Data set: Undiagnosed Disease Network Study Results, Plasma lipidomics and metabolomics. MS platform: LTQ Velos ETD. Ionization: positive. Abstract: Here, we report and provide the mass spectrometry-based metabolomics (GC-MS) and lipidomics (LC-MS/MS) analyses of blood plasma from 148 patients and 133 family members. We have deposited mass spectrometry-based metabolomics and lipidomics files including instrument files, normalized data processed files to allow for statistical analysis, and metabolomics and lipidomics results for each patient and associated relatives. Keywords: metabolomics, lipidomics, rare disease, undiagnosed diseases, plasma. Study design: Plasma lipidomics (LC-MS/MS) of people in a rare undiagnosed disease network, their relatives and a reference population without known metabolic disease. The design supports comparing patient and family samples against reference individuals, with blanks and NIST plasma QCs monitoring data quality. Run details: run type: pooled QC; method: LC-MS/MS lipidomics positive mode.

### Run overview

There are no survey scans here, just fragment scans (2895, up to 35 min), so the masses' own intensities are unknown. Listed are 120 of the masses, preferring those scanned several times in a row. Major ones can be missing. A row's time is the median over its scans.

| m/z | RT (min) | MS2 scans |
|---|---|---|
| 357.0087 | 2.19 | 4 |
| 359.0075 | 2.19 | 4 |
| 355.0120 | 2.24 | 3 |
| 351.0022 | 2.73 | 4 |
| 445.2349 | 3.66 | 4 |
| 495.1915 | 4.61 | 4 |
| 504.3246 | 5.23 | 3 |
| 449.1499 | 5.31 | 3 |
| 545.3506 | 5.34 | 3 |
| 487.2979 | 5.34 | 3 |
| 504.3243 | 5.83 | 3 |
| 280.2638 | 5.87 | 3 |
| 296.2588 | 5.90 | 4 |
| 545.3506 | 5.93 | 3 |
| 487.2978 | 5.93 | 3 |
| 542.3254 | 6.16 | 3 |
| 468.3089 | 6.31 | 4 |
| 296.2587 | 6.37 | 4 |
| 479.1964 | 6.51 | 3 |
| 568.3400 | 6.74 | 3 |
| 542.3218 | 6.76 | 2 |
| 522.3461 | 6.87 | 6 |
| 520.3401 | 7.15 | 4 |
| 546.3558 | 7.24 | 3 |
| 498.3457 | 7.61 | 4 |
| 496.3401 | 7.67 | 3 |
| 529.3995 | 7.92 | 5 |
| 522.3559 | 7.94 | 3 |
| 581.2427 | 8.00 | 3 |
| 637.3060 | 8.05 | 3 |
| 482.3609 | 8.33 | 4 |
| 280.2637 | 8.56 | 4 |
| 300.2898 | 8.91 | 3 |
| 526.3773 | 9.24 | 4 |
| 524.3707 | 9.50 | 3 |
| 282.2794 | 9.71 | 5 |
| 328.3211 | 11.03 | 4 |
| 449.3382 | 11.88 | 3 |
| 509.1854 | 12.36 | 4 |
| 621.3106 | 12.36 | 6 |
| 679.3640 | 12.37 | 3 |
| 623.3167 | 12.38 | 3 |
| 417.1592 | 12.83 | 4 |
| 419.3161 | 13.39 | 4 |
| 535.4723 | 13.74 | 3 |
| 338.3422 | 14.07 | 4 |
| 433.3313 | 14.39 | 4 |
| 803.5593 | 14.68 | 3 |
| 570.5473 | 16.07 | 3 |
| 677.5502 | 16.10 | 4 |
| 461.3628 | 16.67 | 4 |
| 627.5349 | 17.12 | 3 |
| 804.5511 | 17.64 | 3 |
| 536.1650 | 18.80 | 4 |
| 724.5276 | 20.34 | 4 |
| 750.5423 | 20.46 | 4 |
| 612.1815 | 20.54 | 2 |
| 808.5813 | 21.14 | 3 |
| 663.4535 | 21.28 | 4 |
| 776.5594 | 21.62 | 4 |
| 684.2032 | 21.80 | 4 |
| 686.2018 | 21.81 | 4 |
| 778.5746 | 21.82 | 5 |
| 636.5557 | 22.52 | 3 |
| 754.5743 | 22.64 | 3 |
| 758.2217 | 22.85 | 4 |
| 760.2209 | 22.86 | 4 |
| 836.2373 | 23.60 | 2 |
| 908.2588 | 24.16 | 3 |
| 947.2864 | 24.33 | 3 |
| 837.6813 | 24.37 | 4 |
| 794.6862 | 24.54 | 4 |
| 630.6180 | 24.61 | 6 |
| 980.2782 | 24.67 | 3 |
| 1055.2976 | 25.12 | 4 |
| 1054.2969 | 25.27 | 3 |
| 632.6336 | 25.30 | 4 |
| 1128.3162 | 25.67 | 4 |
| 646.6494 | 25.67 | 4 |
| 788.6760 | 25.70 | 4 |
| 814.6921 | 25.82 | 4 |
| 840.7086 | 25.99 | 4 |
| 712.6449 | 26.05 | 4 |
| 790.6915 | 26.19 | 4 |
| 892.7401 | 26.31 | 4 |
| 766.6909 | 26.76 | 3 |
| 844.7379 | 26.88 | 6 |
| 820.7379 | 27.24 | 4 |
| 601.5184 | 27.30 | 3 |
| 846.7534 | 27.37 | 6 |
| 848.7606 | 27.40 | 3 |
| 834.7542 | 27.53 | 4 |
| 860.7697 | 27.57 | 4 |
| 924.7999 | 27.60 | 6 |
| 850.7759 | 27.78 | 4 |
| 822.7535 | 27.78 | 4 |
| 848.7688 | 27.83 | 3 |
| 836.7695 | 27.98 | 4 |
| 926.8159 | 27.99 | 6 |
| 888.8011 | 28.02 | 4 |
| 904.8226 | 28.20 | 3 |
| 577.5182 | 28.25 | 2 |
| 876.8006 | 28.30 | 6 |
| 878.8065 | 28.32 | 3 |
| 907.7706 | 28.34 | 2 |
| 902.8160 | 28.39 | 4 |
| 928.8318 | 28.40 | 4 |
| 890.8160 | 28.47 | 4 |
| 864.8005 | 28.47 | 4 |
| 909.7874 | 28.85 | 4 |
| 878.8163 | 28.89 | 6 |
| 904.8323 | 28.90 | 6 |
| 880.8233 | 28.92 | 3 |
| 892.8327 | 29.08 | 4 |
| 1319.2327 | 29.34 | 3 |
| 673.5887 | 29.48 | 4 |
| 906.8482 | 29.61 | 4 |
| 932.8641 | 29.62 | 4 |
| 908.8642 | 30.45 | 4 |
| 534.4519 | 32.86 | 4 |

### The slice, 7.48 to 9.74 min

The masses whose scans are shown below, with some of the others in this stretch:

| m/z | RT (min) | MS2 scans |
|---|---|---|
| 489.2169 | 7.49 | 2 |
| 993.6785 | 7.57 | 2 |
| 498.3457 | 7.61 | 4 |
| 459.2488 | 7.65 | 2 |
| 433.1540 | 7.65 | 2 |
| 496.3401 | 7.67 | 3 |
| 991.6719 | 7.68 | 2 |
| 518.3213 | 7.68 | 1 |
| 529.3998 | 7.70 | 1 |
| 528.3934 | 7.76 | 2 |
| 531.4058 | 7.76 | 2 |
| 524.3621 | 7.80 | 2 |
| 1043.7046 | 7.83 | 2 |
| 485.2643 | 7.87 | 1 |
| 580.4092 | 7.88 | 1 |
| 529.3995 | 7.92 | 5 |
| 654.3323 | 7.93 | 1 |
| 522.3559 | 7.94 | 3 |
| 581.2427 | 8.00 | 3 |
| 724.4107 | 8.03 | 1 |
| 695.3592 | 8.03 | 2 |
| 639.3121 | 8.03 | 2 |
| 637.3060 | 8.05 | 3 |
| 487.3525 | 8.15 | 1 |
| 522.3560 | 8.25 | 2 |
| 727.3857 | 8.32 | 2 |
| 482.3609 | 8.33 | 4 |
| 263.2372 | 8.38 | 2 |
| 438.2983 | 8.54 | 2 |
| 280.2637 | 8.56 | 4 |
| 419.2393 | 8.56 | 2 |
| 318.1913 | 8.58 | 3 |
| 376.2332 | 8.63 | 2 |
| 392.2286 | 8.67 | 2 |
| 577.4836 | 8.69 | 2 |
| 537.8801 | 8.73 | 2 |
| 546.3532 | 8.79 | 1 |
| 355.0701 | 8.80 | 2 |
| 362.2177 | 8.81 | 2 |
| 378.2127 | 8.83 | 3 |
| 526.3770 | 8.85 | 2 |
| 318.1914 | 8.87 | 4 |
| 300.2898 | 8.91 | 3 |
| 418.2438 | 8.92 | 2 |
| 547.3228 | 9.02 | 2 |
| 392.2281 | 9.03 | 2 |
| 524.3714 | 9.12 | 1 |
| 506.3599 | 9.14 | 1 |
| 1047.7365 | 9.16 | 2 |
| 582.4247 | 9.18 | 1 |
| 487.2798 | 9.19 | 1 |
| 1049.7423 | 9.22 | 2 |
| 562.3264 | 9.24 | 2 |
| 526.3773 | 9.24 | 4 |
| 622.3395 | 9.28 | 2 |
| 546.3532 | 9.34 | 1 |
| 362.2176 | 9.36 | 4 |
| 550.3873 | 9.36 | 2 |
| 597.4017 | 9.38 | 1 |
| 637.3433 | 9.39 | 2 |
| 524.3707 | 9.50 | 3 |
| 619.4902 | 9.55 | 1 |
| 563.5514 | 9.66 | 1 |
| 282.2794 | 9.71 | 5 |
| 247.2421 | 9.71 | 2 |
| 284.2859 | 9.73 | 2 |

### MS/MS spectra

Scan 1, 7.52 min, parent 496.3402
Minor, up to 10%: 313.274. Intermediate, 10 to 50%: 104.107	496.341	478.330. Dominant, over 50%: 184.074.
Level 3: LPC 16:0 | C24H50NO7P | [M+H]+.
Fragment ions: 104.107 C5H14NO+; 184.074 C5H15NO4P+; 313.274 C19H37O3+; 478.330 C24H49NO6P+ loss of H2O; 496.341 C24H51NO7P+ (precursor)

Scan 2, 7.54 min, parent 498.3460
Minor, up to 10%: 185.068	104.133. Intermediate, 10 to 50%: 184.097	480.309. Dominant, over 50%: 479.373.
Composition C24H51NO7P+; not identified further. What was isolated is the M+2 isotope of that ion.

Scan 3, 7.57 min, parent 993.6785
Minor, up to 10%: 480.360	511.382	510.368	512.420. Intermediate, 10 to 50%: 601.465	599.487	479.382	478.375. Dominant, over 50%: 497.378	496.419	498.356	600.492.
Best ion formula, uncertain: C48H101N2O14P2+. What was isolated is the M+2 isotope of that ion.

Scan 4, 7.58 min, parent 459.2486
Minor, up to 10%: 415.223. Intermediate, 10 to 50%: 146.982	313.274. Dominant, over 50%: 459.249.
[M+Na]+ of C21H41O7P; a weak lead is C=COP(=O)(O)OCC(O)COC(=O)CCCCCCCCCCCCCCC or something close to it. Likely class: Glycerophospholipids.
Fragment ions: 146.982 C2H5NaO4P+; 313.274 C19H37O3+; 459.249 C21H41NaO7P+ (precursor)
Possible structures for C21H41O7P [M+Na]+ (probability): 0.25 C=COP(=O)(O)OCC(O)COC(=O)CCCCCCCCCCCCCCC; 0.10 CCCCCCCCCCCCCCCC(=O)OCC(O)COP1(=O)OCCO1 (in silico); 0.65 something else

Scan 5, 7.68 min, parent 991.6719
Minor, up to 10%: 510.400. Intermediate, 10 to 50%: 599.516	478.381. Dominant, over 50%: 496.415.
Comes out with scan 1, and the two masses fit one molecule, C24H50NO7P, as [M+H]+ there and [2M+H]+ here. So this ion is probably C48H101N2O14P2+.

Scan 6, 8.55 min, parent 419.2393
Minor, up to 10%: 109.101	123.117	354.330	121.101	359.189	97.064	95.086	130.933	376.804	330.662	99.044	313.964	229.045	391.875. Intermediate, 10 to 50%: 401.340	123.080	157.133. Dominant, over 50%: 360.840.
Best ion formula, uncertain: C22H36NaO6+. This scan alone may not settle the call.

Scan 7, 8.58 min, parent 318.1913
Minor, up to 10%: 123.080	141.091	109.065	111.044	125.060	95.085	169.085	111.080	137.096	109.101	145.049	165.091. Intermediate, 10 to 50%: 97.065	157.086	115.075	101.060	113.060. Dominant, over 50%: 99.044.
Likely formula C15H24O6 ([M+NH4]+, ion C15H28NO6+).
Fragment ions: 95.085 C7H11+; 97.065 C6H9O+; 99.044 C5H7O2+; 101.060 C5H9O2+; 109.065 C7H9O+; 109.101 C8H13+; 111.044 C6H7O2+; 111.080 C7H11O+; 113.060 C6H9O2+; 115.075 C6H11O2+; 123.080 C8H11O+; 125.060 C7H9O2+; 137.096 C9H13O+; 141.091 C8H13O2+; 145.049 C6H9O4+; 157.086 C8H13O3+; 169.085 C9H13O3+
Possible structures for C15H24O6 [M+NH4]+ (probability): 0.11 CC=COC1C(C2COC(C)(C)O2)OC2OC(C)(C)OC21; 0.89 something else

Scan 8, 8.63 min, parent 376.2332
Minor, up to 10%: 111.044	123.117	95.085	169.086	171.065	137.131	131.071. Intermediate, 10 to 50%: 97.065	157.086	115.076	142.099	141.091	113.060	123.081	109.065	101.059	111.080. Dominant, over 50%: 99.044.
Candidate ion formulas, none certain: C18H34NO7+, score 0.79. Under C18H34NO7+: assigned ions: 171.065 C8H11O4+, 169.086 C9H13O3+, 157.086 C8H13O3+, 141.091 C8H13O2+, 131.071 C6H11O3+, 123.117 C9H15+, 123.081 C8H11O+, 115.076 C6H11O2+, 113.060 C6H9O2+, 111.080 C7H11O+, 111.044 C6H7O2+, 109.065 C7H9O+, 101.059 C5H9O2+, 99.044 C5H7O2+, 97.065 C6H9O+, 95.085 C7H11+.

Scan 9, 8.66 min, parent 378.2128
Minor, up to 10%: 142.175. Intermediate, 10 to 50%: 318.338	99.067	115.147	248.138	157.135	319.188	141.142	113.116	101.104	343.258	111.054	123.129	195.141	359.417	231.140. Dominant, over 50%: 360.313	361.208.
Best ion formula, uncertain: C17H32NO8+. This scan alone may not settle the call.

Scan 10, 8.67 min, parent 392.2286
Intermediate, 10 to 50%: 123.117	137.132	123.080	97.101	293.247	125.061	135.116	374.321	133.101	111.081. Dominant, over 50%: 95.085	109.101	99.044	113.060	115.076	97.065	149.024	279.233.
Best ion formula, uncertain: C18H34NO8+. This scan alone may not settle the call.
Fragment ions: 95.085 C7H11+; 97.065 C6H9O+; 97.101 C7H13+; 99.044 C5H7O2+; 109.101 C8H13+; 111.081 C7H11O+; 113.060 C6H9O2+; 115.076 C6H11O2+; 123.080 C8H11O+; 123.117 C9H15+; 125.061 C7H9O2+; 133.101 C10H13+; 135.116 C10H15+; 137.132 C10H17+; 149.024 C8H5O3+

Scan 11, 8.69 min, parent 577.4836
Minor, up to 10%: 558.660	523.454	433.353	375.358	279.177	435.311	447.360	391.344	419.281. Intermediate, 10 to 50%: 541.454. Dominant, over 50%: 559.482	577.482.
Composition C36H65O5+; not identified further. This scan alone may not settle the call. Some main peaks are unassigned, so the spectrum may be mixed.

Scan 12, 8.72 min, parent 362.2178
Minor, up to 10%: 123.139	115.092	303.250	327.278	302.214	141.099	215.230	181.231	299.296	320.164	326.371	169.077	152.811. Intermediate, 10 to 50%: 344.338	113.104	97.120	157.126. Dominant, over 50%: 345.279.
Composition C17H32NO7+; not identified further. This scan alone may not settle the call.

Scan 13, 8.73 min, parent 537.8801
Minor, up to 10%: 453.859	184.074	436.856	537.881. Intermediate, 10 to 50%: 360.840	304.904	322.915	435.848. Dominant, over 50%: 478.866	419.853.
Likely inorganic or metal-containing ion.

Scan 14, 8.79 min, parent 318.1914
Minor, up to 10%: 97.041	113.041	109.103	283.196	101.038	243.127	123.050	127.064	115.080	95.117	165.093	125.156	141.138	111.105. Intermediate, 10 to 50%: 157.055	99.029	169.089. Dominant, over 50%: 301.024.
Composition C15H28NO6+; not identified further. This scan alone may not settle the call. Some main peaks are unassigned, so the spectrum may be mixed.

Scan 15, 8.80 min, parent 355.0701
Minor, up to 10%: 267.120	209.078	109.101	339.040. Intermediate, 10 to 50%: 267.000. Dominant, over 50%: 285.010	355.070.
Likely siloxane background ion.

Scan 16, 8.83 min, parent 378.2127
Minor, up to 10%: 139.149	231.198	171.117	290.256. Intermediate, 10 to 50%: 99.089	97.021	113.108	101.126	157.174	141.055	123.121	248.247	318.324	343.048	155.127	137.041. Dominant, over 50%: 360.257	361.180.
Best ion formula, uncertain: C17H32NO8+. This scan alone may not settle the call.

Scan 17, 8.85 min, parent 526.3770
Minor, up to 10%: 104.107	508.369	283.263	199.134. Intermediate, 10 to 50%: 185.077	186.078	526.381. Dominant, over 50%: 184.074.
Composition C26H55NO7P+; not identified further. Likely class: Glycerophospholipids. What was isolated is the M+2 isotope of that ion.

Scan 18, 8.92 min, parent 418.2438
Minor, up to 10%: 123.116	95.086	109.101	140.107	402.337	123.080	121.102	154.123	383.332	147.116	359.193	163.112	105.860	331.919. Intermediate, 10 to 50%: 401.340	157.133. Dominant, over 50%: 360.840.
Low-mass fragments fit 154.123 C9H16NO+, 147.116 C11H15+, 140.107 C8H14NO+, 123.116 C9H15+, 109.101 C8H13+, 95.086 C7H11+.

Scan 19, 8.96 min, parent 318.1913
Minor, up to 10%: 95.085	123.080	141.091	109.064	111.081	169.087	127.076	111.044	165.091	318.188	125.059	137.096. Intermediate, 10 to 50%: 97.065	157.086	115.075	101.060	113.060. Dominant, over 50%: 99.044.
Likely formula C15H24O6 ([M+NH4]+, ion C15H28NO6+).
Fragment ions: 95.085 C7H11+; 97.065 C6H9O+; 99.044 C5H7O2+; 101.060 C5H9O2+; 109.064 C7H9O+; 111.081 C7H11O+; 113.060 C6H9O2+; 115.075 C6H11O2+; 123.080 C8H11O+; 141.091 C8H13O2+; 157.086 C8H13O3+; 169.087 C9H13O3+; 318.188 C15H28NO6+ (precursor)
Possible structures for C15H24O6 [M+NH4]+ (probability): 0.11 CC=COC1C(C2COC(C)(C)O2)OC2OC(C)(C)OC21; 0.89 something else

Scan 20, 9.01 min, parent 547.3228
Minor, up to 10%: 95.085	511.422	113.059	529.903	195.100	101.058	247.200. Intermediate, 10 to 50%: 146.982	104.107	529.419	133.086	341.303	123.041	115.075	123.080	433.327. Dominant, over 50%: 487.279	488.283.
Low-mass fragments fit 115.075 C6H11O2+, 104.107 C5H14NO+, 95.085 C7H11+. Commonly read as 104.107 (choline), though other structures fit.

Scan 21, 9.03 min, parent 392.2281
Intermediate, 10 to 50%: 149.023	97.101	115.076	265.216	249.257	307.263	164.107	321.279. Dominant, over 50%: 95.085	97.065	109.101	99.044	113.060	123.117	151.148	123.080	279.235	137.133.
Best ion formula, uncertain: C18H34NO8+. This scan alone may not settle the call.
Fragment ions: 95.085 C7H11+; 97.065 C6H9O+; 97.101 C7H13+; 99.044 C5H7O2+; 109.101 C8H13+; 113.060 C6H9O2+; 115.076 C6H11O2+; 123.080 C8H11O+; 123.117 C9H15+; 137.133 C10H17+; 149.023 C8H5O3+; 151.148 C11H19+; 164.107 C10H14NO+; 265.216 C17H29O2+

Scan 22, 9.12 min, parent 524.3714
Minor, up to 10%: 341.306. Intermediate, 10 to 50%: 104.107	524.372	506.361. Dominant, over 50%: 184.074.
Level 3: LPC 18:0 | C26H54NO7P | [M+H]+.
Fragment ions: 104.107 C5H14NO+; 184.074 C5H15NO4P+; 506.361 C26H53NO6P+ loss of H2O; 524.372 C26H55NO7P+ (precursor)

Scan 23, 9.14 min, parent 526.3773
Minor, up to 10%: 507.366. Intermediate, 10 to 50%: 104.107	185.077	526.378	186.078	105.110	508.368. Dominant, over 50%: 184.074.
Composition C26H55NO7P+; not identified further. What was isolated is the M+2 isotope of that ion.

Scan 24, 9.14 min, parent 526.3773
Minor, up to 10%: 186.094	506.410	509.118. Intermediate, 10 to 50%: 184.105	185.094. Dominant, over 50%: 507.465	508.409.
Best ion formula, uncertain: C26H55NO7P+. What was isolated is the M+2 isotope of that ion.

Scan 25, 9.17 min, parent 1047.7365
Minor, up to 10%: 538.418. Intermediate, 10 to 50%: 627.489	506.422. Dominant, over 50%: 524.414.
Elutes with scan 22, and together they fit one molecule, C26H54NO7P, as [M+H]+ there and [2M+H]+ here. So this ion is probably C52H109N2O14P2+.

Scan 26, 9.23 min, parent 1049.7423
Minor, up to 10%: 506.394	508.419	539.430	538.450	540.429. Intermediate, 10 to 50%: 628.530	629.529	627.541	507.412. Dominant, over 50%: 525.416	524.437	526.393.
Composition C52H109N2O14P2+; not identified further. What was isolated is the M+2 isotope of that ion.

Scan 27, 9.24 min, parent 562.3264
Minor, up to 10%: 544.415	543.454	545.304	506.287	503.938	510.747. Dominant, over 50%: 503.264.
Composition C26H54KNO7P+; not identified further. This scan alone may not settle the call. Some main peaks are unassigned, so the spectrum may be mixed.

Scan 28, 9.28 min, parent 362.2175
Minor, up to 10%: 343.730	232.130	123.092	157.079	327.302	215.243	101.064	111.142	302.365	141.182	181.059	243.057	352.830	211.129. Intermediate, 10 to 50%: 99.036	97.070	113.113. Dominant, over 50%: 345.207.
Composition C17H32NO7+; not identified further. This scan alone may not settle the call.

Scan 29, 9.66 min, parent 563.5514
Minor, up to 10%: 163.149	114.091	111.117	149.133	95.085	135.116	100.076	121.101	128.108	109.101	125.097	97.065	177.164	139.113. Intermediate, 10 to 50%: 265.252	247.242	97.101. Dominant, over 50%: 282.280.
Composition C36H71N2O2+; not identified further. Likely class: Fatty Acyls.
Fragment ions: 95.085 C7H11+; 97.065 C6H9O+; 97.101 C7H13+; 100.076 C5H10NO+; 109.101 C8H13+; 111.117 C8H15+; 114.091 C6H12NO+; 121.101 C9H13+; 125.097 C8H13O+; 128.108 C7H14NO+; 149.133 C11H17+; 163.149 C12H19+; 177.164 C13H21+; 247.242 C18H31+; 265.252 C18H33O+; 282.280 C18H36NO+

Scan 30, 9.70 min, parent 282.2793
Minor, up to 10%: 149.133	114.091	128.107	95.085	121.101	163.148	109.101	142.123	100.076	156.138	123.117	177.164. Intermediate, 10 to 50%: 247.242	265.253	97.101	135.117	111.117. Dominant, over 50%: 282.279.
Composition C18H36NO+; not identified further. Likely class: Fatty Acyls.
Fragment ions: 95.085 C7H11+; 97.101 C7H13+; 100.076 C5H10NO+; 109.101 C8H13+; 111.117 C8H15+; 114.091 C6H12NO+; 121.101 C9H13+; 123.117 C9H15+; 128.107 C7H14NO+; 135.117 C10H15+; 142.123 C8H16NO+; 149.133 C11H17+; 156.138 C9H18NO+; 247.242 C18H31+ loss of H2O + NH3; 265.253 C18H33O+ loss of NH3; 282.279 C18H36NO+ (precursor)

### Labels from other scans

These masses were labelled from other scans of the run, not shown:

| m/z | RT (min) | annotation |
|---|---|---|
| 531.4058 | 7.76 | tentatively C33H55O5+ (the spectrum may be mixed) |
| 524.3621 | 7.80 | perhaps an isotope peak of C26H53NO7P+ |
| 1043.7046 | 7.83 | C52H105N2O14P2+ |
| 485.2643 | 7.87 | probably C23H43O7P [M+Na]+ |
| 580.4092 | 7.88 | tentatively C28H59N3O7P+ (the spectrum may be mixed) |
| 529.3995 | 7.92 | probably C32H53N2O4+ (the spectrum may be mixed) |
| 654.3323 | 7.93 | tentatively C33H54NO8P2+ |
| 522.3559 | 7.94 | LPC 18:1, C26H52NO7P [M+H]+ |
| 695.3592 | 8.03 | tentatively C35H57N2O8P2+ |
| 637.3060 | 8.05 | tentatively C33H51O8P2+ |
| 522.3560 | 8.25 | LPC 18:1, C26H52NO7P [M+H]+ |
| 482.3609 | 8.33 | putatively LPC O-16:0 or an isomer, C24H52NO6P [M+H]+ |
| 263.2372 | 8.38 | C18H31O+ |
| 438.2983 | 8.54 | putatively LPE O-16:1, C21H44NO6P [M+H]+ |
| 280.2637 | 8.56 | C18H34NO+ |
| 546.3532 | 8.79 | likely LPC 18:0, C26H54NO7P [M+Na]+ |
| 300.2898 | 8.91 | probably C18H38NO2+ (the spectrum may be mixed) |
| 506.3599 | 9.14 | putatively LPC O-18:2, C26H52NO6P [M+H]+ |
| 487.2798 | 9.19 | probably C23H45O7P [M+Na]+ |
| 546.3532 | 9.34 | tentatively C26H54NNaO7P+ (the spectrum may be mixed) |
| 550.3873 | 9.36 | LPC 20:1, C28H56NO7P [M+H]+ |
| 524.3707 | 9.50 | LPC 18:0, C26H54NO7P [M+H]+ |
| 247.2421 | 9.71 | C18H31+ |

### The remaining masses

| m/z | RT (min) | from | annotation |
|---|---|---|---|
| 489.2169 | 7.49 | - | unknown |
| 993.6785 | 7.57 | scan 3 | perhaps an isotope peak of C48H101N2O14P2+ |
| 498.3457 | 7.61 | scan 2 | perhaps an isotope peak of C24H51NO7P+ |
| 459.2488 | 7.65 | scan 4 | tentatively C=COP(=O)(O)OCC(O)COC(=O)CCCCCCCCCCCCCCC or an isomer, C21H41O7P [M+Na]+ |
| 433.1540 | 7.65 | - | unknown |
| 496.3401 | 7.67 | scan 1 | LPC 16:0, C24H50NO7P [M+H]+ |
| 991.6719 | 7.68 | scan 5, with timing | probably [2M+H]+ of the molecule that gives 496.3401 (LPC 16:0) |
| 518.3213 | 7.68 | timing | probably [M+Na]+ of the molecule that gives 496.3401 (LPC 16:0) |
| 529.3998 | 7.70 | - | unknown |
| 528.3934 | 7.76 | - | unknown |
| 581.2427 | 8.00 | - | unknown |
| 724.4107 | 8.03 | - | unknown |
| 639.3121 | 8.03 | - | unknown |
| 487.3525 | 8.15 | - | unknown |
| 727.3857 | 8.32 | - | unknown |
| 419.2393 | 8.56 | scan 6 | tentatively C22H36NaO6+ |
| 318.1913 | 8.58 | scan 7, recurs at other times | probably C15H24O6 [M+NH4]+ (perhaps background, or a peak's tail) |
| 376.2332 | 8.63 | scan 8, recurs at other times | unknown (perhaps background, or a peak's tail) |
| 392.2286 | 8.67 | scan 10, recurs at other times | tentatively C18H34NO8+ (perhaps background, or a peak's tail) |
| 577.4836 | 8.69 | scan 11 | probably C36H65O5+ (the spectrum may be mixed) |
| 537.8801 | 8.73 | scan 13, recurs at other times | probably an inorganic or metal-containing ion (perhaps background, or a peak's tail) |
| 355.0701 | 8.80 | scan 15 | probably a siloxane background ion |
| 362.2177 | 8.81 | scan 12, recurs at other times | probably C17H32NO7+ (perhaps background, or a peak's tail) |
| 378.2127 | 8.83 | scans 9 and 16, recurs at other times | tentatively C17H32NO8+ (perhaps background, or a peak's tail) |
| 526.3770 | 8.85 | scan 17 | perhaps an isotope peak of C26H55NO7P+ |
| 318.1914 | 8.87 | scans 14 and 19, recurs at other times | probably C15H24O6 [M+NH4]+ (perhaps background, or a peak's tail) |
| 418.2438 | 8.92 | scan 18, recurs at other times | unknown (perhaps background, or a peak's tail) |
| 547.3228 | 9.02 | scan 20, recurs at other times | unknown (perhaps background, or a peak's tail) |
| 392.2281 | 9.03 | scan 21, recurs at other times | tentatively C18H34NO8+ (perhaps background, or a peak's tail) |
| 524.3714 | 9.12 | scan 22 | LPC 18:0, C26H54NO7P [M+H]+ |
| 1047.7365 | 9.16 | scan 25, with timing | probably [2M+H]+ of the molecule that gives 524.3714 (LPC 18:0) |
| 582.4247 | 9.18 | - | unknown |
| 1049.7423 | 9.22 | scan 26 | perhaps an isotope peak of C52H109N2O14P2+ |
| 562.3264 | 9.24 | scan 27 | probably C26H54KNO7P+ (the spectrum may be mixed) |
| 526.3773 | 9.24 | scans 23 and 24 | perhaps an isotope peak of C26H55NO7P+ |
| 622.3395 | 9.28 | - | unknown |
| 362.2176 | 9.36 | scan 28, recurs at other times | probably C17H32NO7+ (perhaps background, or a peak's tail) |
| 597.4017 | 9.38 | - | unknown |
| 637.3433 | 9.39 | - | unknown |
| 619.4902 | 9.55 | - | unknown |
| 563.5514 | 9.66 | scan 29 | C36H71N2O2+ |
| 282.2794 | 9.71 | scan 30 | C18H36NO+ |
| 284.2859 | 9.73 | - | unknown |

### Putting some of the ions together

- At 7.67 min, 3 masses probably come from one molecule, LPC 16:0 (C24H50NO7P): 496.3401 [M+H]+, 518.3213 [M+Na]+ and 991.6719 [2M+H]+.
- At 9.12 min, 2 masses probably come from one molecule, LPC 18:0 (C26H54NO7P): 524.3714 [M+H]+ and 1047.7365 [2M+H]+.